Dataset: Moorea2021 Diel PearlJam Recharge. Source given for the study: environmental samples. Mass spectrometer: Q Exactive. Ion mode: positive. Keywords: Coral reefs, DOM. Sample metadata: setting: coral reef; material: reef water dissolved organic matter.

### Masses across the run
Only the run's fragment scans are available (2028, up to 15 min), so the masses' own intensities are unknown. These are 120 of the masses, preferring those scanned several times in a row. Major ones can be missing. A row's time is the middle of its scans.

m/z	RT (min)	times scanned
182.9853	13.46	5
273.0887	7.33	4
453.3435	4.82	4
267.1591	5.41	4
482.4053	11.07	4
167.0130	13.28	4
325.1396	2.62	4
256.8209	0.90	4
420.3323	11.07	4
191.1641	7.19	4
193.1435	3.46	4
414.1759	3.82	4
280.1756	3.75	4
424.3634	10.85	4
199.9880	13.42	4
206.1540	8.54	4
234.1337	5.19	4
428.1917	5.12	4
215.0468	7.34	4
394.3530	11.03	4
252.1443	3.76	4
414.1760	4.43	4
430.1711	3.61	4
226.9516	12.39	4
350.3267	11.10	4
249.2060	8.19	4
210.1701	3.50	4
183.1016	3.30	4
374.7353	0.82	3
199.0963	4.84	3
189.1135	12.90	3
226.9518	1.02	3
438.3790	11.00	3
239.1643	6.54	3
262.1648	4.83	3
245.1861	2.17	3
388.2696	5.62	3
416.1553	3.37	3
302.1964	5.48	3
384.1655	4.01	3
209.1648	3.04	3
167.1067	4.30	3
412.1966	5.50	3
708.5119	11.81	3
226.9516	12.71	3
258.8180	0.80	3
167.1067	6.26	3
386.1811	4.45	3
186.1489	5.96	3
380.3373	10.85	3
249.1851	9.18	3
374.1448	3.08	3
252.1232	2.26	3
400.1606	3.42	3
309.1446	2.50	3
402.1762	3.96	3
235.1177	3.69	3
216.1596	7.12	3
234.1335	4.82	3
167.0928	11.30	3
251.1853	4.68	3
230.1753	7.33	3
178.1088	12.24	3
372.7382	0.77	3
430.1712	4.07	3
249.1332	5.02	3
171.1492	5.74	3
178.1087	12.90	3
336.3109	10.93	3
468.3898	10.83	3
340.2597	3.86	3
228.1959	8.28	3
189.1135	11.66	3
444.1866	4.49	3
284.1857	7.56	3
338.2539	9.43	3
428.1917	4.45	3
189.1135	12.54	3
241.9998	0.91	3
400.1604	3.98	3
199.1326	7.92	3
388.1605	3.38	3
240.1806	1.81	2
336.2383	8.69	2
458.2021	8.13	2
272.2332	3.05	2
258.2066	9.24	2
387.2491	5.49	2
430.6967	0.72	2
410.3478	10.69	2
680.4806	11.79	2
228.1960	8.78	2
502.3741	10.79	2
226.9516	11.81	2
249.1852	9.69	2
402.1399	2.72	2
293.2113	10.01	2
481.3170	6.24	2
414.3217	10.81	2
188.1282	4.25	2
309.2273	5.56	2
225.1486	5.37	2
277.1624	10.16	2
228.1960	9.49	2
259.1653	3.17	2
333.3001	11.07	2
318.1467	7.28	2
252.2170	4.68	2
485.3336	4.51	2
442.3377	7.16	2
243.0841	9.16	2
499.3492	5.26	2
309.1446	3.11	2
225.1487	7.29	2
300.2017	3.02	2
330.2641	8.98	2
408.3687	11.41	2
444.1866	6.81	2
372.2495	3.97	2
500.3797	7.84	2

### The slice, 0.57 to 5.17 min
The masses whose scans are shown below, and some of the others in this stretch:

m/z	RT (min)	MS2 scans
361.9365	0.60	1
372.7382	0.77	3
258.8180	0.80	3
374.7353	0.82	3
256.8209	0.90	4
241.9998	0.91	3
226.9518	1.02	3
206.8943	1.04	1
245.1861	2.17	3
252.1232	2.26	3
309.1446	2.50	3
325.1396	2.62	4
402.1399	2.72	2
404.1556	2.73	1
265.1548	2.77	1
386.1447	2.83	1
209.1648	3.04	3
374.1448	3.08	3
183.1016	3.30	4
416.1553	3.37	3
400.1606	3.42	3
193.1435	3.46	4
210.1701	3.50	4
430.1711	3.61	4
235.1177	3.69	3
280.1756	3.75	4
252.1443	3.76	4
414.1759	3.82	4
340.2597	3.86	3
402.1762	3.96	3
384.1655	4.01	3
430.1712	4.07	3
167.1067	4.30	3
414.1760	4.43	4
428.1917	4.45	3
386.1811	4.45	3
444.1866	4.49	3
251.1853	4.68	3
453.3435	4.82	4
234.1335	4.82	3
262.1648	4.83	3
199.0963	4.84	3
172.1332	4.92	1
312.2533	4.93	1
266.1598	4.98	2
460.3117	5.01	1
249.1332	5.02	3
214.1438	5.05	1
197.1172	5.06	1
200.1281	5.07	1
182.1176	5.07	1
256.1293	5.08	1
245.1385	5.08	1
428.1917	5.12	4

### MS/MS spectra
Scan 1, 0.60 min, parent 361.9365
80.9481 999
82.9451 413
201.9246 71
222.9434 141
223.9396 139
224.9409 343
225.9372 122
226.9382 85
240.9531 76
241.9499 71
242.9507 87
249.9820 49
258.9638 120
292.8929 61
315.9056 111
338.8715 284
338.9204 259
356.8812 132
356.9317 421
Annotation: Reads as inorganic or metal-containing ion.

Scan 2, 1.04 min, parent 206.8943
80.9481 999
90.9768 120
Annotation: Reads as salt cluster ion (CHO2Cl2Na4+).

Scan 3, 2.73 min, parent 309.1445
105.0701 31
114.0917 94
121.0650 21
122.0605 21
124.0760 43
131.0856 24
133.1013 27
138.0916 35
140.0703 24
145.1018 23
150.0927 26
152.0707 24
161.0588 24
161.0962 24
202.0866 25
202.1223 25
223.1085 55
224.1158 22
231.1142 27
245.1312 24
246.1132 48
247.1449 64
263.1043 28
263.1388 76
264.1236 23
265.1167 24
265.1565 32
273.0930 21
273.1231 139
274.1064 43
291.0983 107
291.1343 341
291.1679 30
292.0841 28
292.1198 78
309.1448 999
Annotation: Composition C15H21N2O5+; not identified further.
Annotated peaks:
  105.0701 C8H9+
  114.0917 C6H12NO+
  121.0650 C8H9O+
  122.0605 C7H8NO+
  124.0760 C7H10NO+
  131.0856 C10H11+
  133.1013 C10H13+
  138.0916 C8H12NO+
  140.0703 C7H10NO2+
  145.1018 C11H13+
  152.0707 C8H10NO2+
  161.0962 C11H13O+
  202.0866 C12H12NO2+
  202.1223 C13H16NO+
  223.1085 C11H15N2O3+ (C4H6O2 lost)
  246.1132 C14H16NO3+ (CH5NO2 lost)
  247.1449 C14H19N2O2+ (CH2O3 lost)
  263.1388 C14H19N2O3+ (CH2O2 lost)
  264.1236 C14H18NO4+ (CH3NO lost)
  273.1231 C15H17N2O3+ (2 H2O lost)
  291.1343 C15H19N2O4+ (H2O lost)
  309.1448 C15H21N2O5+ precursor

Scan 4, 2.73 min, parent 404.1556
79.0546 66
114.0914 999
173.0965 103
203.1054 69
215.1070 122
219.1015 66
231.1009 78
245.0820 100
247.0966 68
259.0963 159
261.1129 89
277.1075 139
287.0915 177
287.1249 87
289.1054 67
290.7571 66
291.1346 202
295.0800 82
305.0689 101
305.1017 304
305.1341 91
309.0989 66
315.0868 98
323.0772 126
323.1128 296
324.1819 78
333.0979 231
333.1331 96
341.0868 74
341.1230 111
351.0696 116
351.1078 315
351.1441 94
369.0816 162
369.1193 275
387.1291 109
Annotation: Tentative composition C17H26NO10+.
Annotated peaks:
  79.0546 C6H7+
  114.0914 C6H12NO+
  173.0965 C12H13O+
  215.1070 C14H15O2+
  219.1015 C13H15O3+
  231.1009 C14H15O3+
  245.0820 C14H13O4+
  247.0966 C14H15O4+
  259.0963 C15H15O4+
  261.1129 C15H17O4+
  277.1075 C15H17O5+
  287.0915 C16H15O5+
  305.1017 C16H17O6+
  315.0868 C17H15O6+
  323.0772 C15H15O8+
  323.1128 C16H19O7+
  333.0979 C17H17O7+
  341.0868 C15H17O9+
  341.1230 C16H21O8+ (CH5NO2 lost)
  351.1078 C17H19O8+ (2 H2O + NH3 lost)
  369.1193 C17H21O9+ (H2O + NH3 lost)
  387.1291 C17H23O10+ (NH3 lost)

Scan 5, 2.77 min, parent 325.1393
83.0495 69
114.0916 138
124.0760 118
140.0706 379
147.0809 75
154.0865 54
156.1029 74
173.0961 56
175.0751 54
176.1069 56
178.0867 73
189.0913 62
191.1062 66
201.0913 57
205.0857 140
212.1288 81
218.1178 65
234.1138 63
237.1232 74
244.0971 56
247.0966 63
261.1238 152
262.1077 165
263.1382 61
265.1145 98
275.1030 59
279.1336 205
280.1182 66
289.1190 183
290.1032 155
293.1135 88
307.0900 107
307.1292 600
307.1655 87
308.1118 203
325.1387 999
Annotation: Composition C15H21N2O6+; not identified further.
Annotated peaks:
  83.0495 C5H7O+
  114.0916 C6H12NO+
  124.0760 C7H10NO+
  140.0706 C7H10NO2+
  147.0809 C10H11O+
  154.0865 C8H12NO2+
  156.1029 C8H14NO2+
  173.0961 C12H13O+
  175.0751 C11H11O2+
  176.1069 C11H14NO+
  178.0867 C10H12NO2+
  189.0913 C12H13O2+
  191.1062 C12H15O2+
  201.0913 C13H13O2+
  205.0857 C12H13O3+
  212.1288 C11H18NO3+
  218.1178 C13H16NO2+
  237.1232 C12H17N2O3+ (C3H4O3 lost)
  244.0971 C14H14NO3+
  247.0966 C14H15O4+ (CH6N2O2 lost)
  261.1238 C14H17N2O3+ (CH2O2 + H2O lost)
  262.1077 C14H16NO4+ (CH5NO2 lost)
  275.1030 C14H15N2O4+
  279.1336 C14H19N2O4+ (CH2O2 lost)
  280.1182 C14H18NO5+ (CH3NO lost)
  289.1190 C15H17N2O4+ (2 H2O lost)
  290.1032 C15H16NO5+ (H2O + NH3 lost)
  293.1135 C14H17N2O5+ (CH4O lost)
  307.1292 C15H19N2O5+ (H2O lost)
  325.1387 C15H21N2O6+ precursor

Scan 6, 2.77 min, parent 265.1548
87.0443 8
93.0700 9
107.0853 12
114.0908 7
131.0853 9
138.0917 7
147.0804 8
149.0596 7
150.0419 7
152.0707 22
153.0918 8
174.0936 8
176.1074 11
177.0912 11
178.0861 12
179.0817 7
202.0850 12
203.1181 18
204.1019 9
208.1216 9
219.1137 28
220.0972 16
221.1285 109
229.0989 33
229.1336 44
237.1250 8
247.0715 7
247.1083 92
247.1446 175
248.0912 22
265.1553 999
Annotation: Composition C14H21N2O3+; not identified further.
Annotated peaks:
  87.0443 C4H7O2+
  93.0700 C7H9+
  107.0853 C8H11+
  114.0908 C6H12NO+
  131.0853 C10H11+
  138.0917 C8H12NO+
  147.0804 C10H11O+
  149.0596 C9H9O2+
  152.0707 C8H10NO2+
  153.0918 C9H13O2+
  176.1074 C11H14NO+ (C3H7NO2 lost)
  177.0912 C11H13O2+ (C3H8N2O lost)
  178.0861 C10H12NO2+ (C4H9NO lost)
  179.0817 C9H11N2O2+ (C5H10O lost)
  203.1181 C12H15N2O+ (C2H6O2 lost)
  204.1019 C12H14NO2+ (C2H7NO lost)
  219.1137 C12H15N2O2+ (C2H6O lost)
  220.0972 C12H14NO3+ (C2H7N lost)
  221.1285 C12H17N2O2+ (C2H4O lost)
  229.1336 C14H17N2O+ (2 H2O lost)
  247.1446 C14H19N2O2+ (H2O lost)
  265.1553 C14H21N2O3+ precursor

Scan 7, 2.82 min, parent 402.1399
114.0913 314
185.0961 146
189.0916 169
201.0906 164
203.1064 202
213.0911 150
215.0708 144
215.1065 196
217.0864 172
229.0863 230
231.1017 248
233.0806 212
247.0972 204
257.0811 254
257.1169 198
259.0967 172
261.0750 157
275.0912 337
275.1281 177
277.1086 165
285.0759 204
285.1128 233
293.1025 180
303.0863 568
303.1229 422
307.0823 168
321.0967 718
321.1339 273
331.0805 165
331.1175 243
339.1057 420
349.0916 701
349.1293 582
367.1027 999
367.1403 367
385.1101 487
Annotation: Composition C17H24NO10+; not identified further.
Annotated peaks:
  185.0961 C13H13O+
  189.0916 C12H13O2+
  201.0906 C13H13O2+
  203.1064 C13H15O2+
  213.0911 C14H13O2+
  215.0708 C13H11O3+
  215.1065 C14H15O2+
  217.0864 C13H13O3+
  229.0863 C14H13O3+
  231.1017 C14H15O3+
  233.0806 C13H13O4+
  247.0972 C14H15O4+
  257.0811 C15H13O4+
  257.1169 C16H17O3+
  259.0967 C15H15O4+
  261.0750 C14H13O5+
  275.0912 C15H15O5+
  275.1281 C16H19O4+
  285.0759 C16H13O5+
  293.1025 C15H17O6+
  303.0863 C16H15O6+
  307.0823 C15H15O7+
  321.0967 C16H17O7+
  331.0805 C17H15O7+
  349.0916 C17H17O8+ (2 H2O + NH3 lost)
  367.1027 C17H19O9+ (H2O + NH3 lost)

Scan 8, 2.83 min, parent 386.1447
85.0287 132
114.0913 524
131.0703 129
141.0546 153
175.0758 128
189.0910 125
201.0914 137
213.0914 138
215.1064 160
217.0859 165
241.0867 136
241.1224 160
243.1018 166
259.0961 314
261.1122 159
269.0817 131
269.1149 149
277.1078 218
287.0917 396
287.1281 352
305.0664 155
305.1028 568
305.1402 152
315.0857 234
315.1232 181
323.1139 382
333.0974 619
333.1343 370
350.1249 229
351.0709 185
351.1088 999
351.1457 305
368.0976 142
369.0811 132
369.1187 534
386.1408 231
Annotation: Composition C17H24NO9+; not identified further.
Annotated peaks:
  85.0287 C4H5O2+
  131.0703 C6H11O3+
  141.0546 C7H9O3+
  175.0758 C11H11O2+
  189.0910 C12H13O2+
  201.0914 C13H13O2+
  213.0914 C14H13O2+
  215.1064 C14H15O2+
  217.0859 C13H13O3+
  241.0867 C15H13O3+
  241.1224 C16H17O2+
  243.1018 C15H15O3+
  259.0961 C15H15O4+
  261.1122 C15H17O4+
  269.0817 C16H13O4+
  277.1078 C15H17O5+
  287.0917 C16H15O5+
  305.0664 C15H13O7+
  305.1028 C16H17O6+
  315.0857 C17H15O6+
  323.1139 C16H19O7+ (CH5NO2 lost)
  333.0974 C17H17O7+ (2 H2O + NH3 lost)
  351.1088 C17H19O8+ (H2O + NH3 lost)
  369.1187 C17H21O9+ (NH3 lost)
  386.1408 C17H24NO9+ precursor

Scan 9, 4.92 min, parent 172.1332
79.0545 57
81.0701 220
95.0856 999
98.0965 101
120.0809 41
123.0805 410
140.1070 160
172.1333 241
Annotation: Composition C9H18NO2+; not identified further.
Annotated peaks:
  79.0545 C6H7+
  81.0701 C6H9+ (C3H9NO2 lost)
  95.0856 C7H11+ (C2H7NO2 lost)
  98.0965 C6H12N+ (C3H6O2 lost)
  120.0809 C8H10N+
  123.0805 C8H11O+
  140.1070 C8H14NO+ (CH4O lost)
  172.1333 C9H18NO2+ precursor

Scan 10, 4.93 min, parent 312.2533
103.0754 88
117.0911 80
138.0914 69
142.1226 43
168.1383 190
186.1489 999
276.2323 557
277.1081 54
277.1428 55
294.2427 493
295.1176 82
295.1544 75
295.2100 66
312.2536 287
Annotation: Likely formula C18H33NO3 ([M+H]+, ion C18H34NO3+).
Annotated peaks:
  103.0754 C5H11O2+
  117.0911 C6H13O2+
  138.0914 C8H12NO+
  142.1226 C8H16NO+
  168.1383 C10H18NO+
  186.1489 C10H20NO2+
  276.2323 C18H30NO+ (2 H2O lost)
  294.2427 C18H32NO2+ (H2O lost)
  312.2536 C18H34NO3+ precursor

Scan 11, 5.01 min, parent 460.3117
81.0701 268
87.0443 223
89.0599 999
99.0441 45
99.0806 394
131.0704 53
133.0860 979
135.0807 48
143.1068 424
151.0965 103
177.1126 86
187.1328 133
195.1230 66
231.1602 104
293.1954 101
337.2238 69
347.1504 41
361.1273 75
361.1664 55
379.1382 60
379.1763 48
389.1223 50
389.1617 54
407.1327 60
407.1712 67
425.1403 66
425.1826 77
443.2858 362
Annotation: Likely formula C20H42O10 ([M+NH4]+, ion C20H46NO10+).
Annotated peaks:
  81.0701 C6H9+
  87.0443 C4H7O2+
  89.0599 C4H9O2+
  99.0441 C5H7O2+
  99.0806 C6H11O+
  131.0704 C6H11O3+
  133.0860 C6H13O3+
  135.0807 C9H11O+
  143.1068 C8H15O2+
  151.0965 C6H15O4+
  177.1126 C8H17O4+
  187.1328 C10H19O3+
  195.1230 C8H19O5+
  231.1602 C12H23O4+
  443.2858 C20H43O10+ (NH3 lost)

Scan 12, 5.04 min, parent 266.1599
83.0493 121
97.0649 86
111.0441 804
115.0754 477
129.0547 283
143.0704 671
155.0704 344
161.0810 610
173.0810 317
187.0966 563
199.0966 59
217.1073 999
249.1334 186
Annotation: Likely formula C11H20O6 ([M+NH4]+, ion C11H24NO6+).
Annotated peaks:
  83.0493 C5H7O+
  97.0649 C6H9O+
  111.0441 C6H7O2+
  115.0754 C6H11O2+
  129.0547 C6H9O3+
  143.0704 C7H11O3+
  155.0704 C8H11O3+
  161.0810 C7H13O4+
  173.0810 C8H13O4+
  187.0966 C9H15O4+
  199.0966 C10H15O4+
  217.1073 C10H17O5+
  249.1334 C11H21O6+ (NH3 lost)
Possible structures for C11H20O6 [M+NH4]+ (probability):
  6-O-[2-(2-hydroxyethoxy)ethyl] 1-O-methyl hexanedioate, COC(=O)CCCCC(=O)OCCOCCO (in silico) 15%
  O=C(O)CCCCCC(=O)OCCOCCO (in silico) 3%
  not listed 82%

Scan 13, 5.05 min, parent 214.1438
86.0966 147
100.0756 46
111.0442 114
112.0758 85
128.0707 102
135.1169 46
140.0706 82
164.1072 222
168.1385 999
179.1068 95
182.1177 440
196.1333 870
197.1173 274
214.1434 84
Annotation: Composition C11H20NO3+; not identified further.
Annotated peaks:
  86.0966 C5H12N+
  100.0756 C5H10NO+
  111.0442 C6H7O2+
  112.0758 C6H10NO+
  128.0707 C6H10NO2+ (C5H10O lost)
  135.1169 C10H15+ (CH5NO3 lost)
  140.0706 C7H10NO2+ (C4H10O lost)
  164.1072 C10H14NO+
  168.1385 C10H18NO+ (CH2O2 lost)
  179.1068 C11H15O2+ (H2O + NH3 lost)
  182.1177 C10H16NO2+ (CH4O lost)
  196.1333 C11H18NO2+ (H2O lost)
  197.1173 C11H17O3+ (NH3 lost)
  214.1434 C11H20NO3+ precursor

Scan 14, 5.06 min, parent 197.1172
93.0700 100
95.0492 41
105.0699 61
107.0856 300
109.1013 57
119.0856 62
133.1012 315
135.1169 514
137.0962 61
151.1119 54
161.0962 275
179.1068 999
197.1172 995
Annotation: C11H16O3, seen as [M+H]+. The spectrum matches Loliolide, CC1(C)CC(O)CC2(C)OC(=O)C=C12 (MSI level 2).
Annotated peaks:
  93.0700 C7H9+
  95.0492 C6H7O+
  105.0699 C8H9+ (C3H8O3 lost)
  107.0856 C8H11+ (C3H6O3 lost)
  109.1013 C8H13+ (C3H4O3 lost)
  119.0856 C9H11+ (C2H6O3 lost)
  133.1012 C10H13+ (CH2O2 + H2O lost)
  135.1169 C10H15+ (CH2O3 lost)
  137.0962 C9H13O+ (C2H4O2 lost)
  151.1119 C10H15O+ (CH2O2 lost)
  161.0962 C11H13O+ (2 H2O lost)
  179.1068 C11H15O2+ (H2O lost)
  197.1172 C11H17O3+ precursor

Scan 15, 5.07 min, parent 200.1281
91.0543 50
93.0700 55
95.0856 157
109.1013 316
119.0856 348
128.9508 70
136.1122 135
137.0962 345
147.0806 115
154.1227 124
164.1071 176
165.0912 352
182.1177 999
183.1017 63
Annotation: Likely formula C10H17NO3 ([M+H]+, ion C10H18NO3+).
Annotated peaks:
  91.0543 C7H7+
  93.0700 C7H9+
  95.0856 C7H11+
  109.1013 C8H13+ (C2H5NO3 lost)
  119.0856 C9H11+
  136.1122 C9H14N+ (CH2O2 + H2O lost)
  137.0962 C9H13O+ (CH5NO2 lost)
  147.0806 C10H11O+ (2 H2O + NH3 lost)
  154.1227 C9H16NO+ (CH2O2 lost)
  164.1071 C10H14NO+ (2 H2O lost)
  165.0912 C10H13O2+ (H2O + NH3 lost)
  182.1177 C10H16NO2+ (H2O lost)
  183.1017 C10H15O3+ (NH3 lost)

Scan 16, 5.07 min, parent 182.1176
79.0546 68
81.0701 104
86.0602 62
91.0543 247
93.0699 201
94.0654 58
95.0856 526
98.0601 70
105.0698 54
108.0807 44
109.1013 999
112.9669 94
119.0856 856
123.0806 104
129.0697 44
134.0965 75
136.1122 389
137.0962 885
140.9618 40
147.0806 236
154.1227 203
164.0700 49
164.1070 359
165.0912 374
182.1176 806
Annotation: Elutes with scan 15, and together they fit one molecule, C10H17NO3, as [M+H]+ there and [M+H-H2O]+ here. That would make the ion C10H16NO2+.
Annotated peaks:
  79.0546 C6H7+
  81.0701 C6H9+
  86.0602 C4H8NO+ (C6H8O lost)
  91.0543 C7H7+ (C3H9NO2 lost)
  93.0699 C7H9+ (C3H7NO2 lost)
  94.0654 C6H8N+ (C4H8O2 lost)
  95.0856 C7H11+ (C3H5NO2 lost)
  98.0601 C5H8NO+ (C5H8O lost)
  105.0698 C8H9+ (C2H7NO2 lost)
  108.0807 C7H10N+ (C3H6O2 lost)
  109.1013 C8H13+ (C2H3NO2 lost)
  119.0856 C9H11+ (CH5NO2 lost)
  123.0806 C8H11O+ (C2H5NO lost)
  129.0697 C10H9+ (2 H2O + NH3 lost)
  134.0965 C9H12N+ (CH4O2 lost)
  136.1122 C9H14N+ (CH2O2 lost)
  137.0962 C9H13O+ (CH3NO lost)
  147.0806 C10H11O+ (H2O + NH3 lost)
  154.1227 C9H16NO+ (CO lost)
  164.1070 C10H14NO+ (H2O lost)
  165.0912 C10H13O2+ (NH3 lost)
  182.1176 C10H16NO2+ precursor

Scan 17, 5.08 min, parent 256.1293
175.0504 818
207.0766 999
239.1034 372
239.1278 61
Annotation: Likely formula C11H14N2O4 ([M+NH4]+, ion C11H18N3O4+). Likely class: Benzene and substituted derivatives.
Annotated peaks:
  175.0504 C9H7N2O2+
  207.0766 C10H11N2O3+
  239.1034 C11H15N2O4+ (NH3 lost)
Possible structures for C11H14N2O4 [M+NH4]+ (probability):
  Obtucarbamate A, COC(=O)Nc1ccc(C)c(NC(=O)OC)c1 21%
  Obtucarbamate B, COC(=O)Nc1cccc(NC(=O)OC)c1C 4%
  not listed 75%

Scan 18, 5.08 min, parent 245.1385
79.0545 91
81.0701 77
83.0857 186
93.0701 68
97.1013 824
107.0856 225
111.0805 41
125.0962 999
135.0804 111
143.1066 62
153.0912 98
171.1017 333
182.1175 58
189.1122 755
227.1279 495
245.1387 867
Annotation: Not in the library, but it fragments like Diethyl 2-methyl-3-oxosuccinate (CCOC(=O)C(=O)C(C)C(=O)OCC) offset by +42.0470 = +C3H6. Likely C12H20O5, observed as [M+H]+. The link is tentative.
Annotated peaks:
  79.0545 C6H7+
  81.0701 C6H9+
  83.0857 C6H11+
  93.0701 C7H9+
  97.1013 C7H13+
  107.0856 C8H11+
  111.0805 C7H11O+
  125.0962 C8H13O+
  135.0804 C9H11O+
  153.0912 C9H13O2+ (C3H8O3 lost)
  171.1017 C9H15O3+ (C3H6O2 lost)
  189.1122 C9H17O4+ (C3H4O lost)
  245.1387 C12H21O5+ precursor

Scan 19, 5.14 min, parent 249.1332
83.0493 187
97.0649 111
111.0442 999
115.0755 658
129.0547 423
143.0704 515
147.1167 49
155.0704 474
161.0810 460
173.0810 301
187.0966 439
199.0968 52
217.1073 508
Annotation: Elutes with scan 12, and the two masses fit one molecule, C11H20O6, as [M+NH4]+ there and [M+H]+ here. So this ion is probably C11H21O6+.
Annotated peaks:
  83.0493 C5H7O+
  97.0649 C6H9O+
  111.0442 C6H7O2+
  115.0755 C6H11O2+
  129.0547 C6H9O3+
  143.0704 C7H11O3+
  155.0704 C8H11O3+
  161.0810 C7H13O4+ (C4H8O2 lost)
  173.0810 C8H13O4+ (C3H8O2 lost)
  187.0966 C9H15O4+ (C2H6O2 lost)
  199.0968 C10H15O4+
  217.1073 C10H17O5+ (CH4O lost)
Possible structures for C11H20O6 [M+H]+ (probability):
  6-O-[2-(2-hydroxyethoxy)ethyl] 1-O-methyl hexanedioate, COC(=O)CCCCC(=O)OCCOCCO (in silico) 13%
  O=C(O)CCCCCC(=O)OCCOCCO (in silico) 4%
  not listed 83%

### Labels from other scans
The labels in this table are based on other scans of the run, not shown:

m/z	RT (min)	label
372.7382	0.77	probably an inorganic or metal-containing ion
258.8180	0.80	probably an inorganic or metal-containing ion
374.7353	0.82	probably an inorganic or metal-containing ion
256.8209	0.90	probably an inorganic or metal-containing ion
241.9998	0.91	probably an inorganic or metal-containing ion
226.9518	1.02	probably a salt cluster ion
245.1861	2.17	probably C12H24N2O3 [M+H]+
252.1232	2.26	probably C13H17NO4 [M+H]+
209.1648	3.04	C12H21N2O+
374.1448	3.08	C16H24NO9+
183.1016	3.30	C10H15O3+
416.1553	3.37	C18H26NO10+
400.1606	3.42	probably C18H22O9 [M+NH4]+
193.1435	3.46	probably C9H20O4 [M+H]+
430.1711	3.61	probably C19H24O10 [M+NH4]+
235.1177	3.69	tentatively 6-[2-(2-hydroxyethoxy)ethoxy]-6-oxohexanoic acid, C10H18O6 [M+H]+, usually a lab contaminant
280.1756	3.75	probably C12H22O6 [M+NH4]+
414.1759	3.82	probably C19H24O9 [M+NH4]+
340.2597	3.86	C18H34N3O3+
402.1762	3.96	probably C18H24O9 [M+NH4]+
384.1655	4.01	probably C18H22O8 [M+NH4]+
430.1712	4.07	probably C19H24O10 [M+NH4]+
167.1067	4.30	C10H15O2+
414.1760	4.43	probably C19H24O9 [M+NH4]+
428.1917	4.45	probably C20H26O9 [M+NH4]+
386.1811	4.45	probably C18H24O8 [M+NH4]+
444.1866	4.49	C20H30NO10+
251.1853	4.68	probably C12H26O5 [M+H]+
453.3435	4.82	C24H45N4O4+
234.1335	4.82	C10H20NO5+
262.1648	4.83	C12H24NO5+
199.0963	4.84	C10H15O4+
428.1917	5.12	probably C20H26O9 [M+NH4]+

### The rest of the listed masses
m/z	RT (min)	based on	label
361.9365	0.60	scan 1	probably an inorganic or metal-containing ion
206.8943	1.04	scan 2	probably a salt cluster ion
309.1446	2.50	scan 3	C15H21N2O5+
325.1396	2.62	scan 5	C15H21N2O6+
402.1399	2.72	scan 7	C17H24NO10+
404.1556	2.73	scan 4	tentatively C17H26NO10+
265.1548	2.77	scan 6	C14H21N2O3+
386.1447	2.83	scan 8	C17H24NO9+
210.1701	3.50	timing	probably [M+NH4]+ of the molecule that gives 193.1435 (C9H20O4)
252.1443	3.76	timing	probably [M+NH4]+ of the molecule that gives 235.1177 (C10H18O6), usually a lab contaminant
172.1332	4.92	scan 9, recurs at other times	C9H18NO2+ (perhaps background, or a peak's tail)
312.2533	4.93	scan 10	probably C18H33NO3 [M+H]+
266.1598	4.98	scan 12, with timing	probably [M+NH4]+ of the molecule that gives 249.1332 (C11H20O6)
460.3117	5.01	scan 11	probably C20H42O10 [M+NH4]+, in a PEG-type series, so probably a contaminant
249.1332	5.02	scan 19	probably C11H20O6 [M+H]+
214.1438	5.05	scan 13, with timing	probably [M+NH4]+ of the molecule that gives 197.1172 (putatively Loliolide)
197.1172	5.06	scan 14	putatively Loliolide, C11H16O3 [M+H]+
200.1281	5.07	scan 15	probably C10H17NO3 [M+H]+
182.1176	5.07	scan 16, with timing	probably [M+H-H2O]+ of the molecule that gives 200.1281 (C10H17NO3)
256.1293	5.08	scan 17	probably C11H14N2O4 [M+NH4]+
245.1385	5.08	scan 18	probably C12H20O5 [M+H]+

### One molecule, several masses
- At 3.46 min, 2 masses probably come from one molecule, C9H20O4: 193.1435 [M+H]+ and 210.1701 [M+NH4]+.
- At 3.69 min, 2 masses probably come from one molecule, tentatively 6-[2-(2-hydroxyethoxy)ethoxy]-6-oxohexanoic acid (C10H18O6), usually a lab contaminant: 235.1177 [M+H]+ and 252.1443 [M+NH4]+.
- At 5.02 min, 2 masses probably come from one molecule, C11H20O6: 249.1332 [M+H]+ and 266.1598 [M+NH4]+.
- At 5.06 min, 2 masses probably come from one molecule, putatively Loliolide (C11H16O3): 197.1172 [M+H]+ and 214.1438 [M+NH4]+.
- At 5.07 min, 2 masses probably come from one molecule, C10H17NO3: 200.1281 [M+H]+ and 182.1176 [M+H-H2O]+.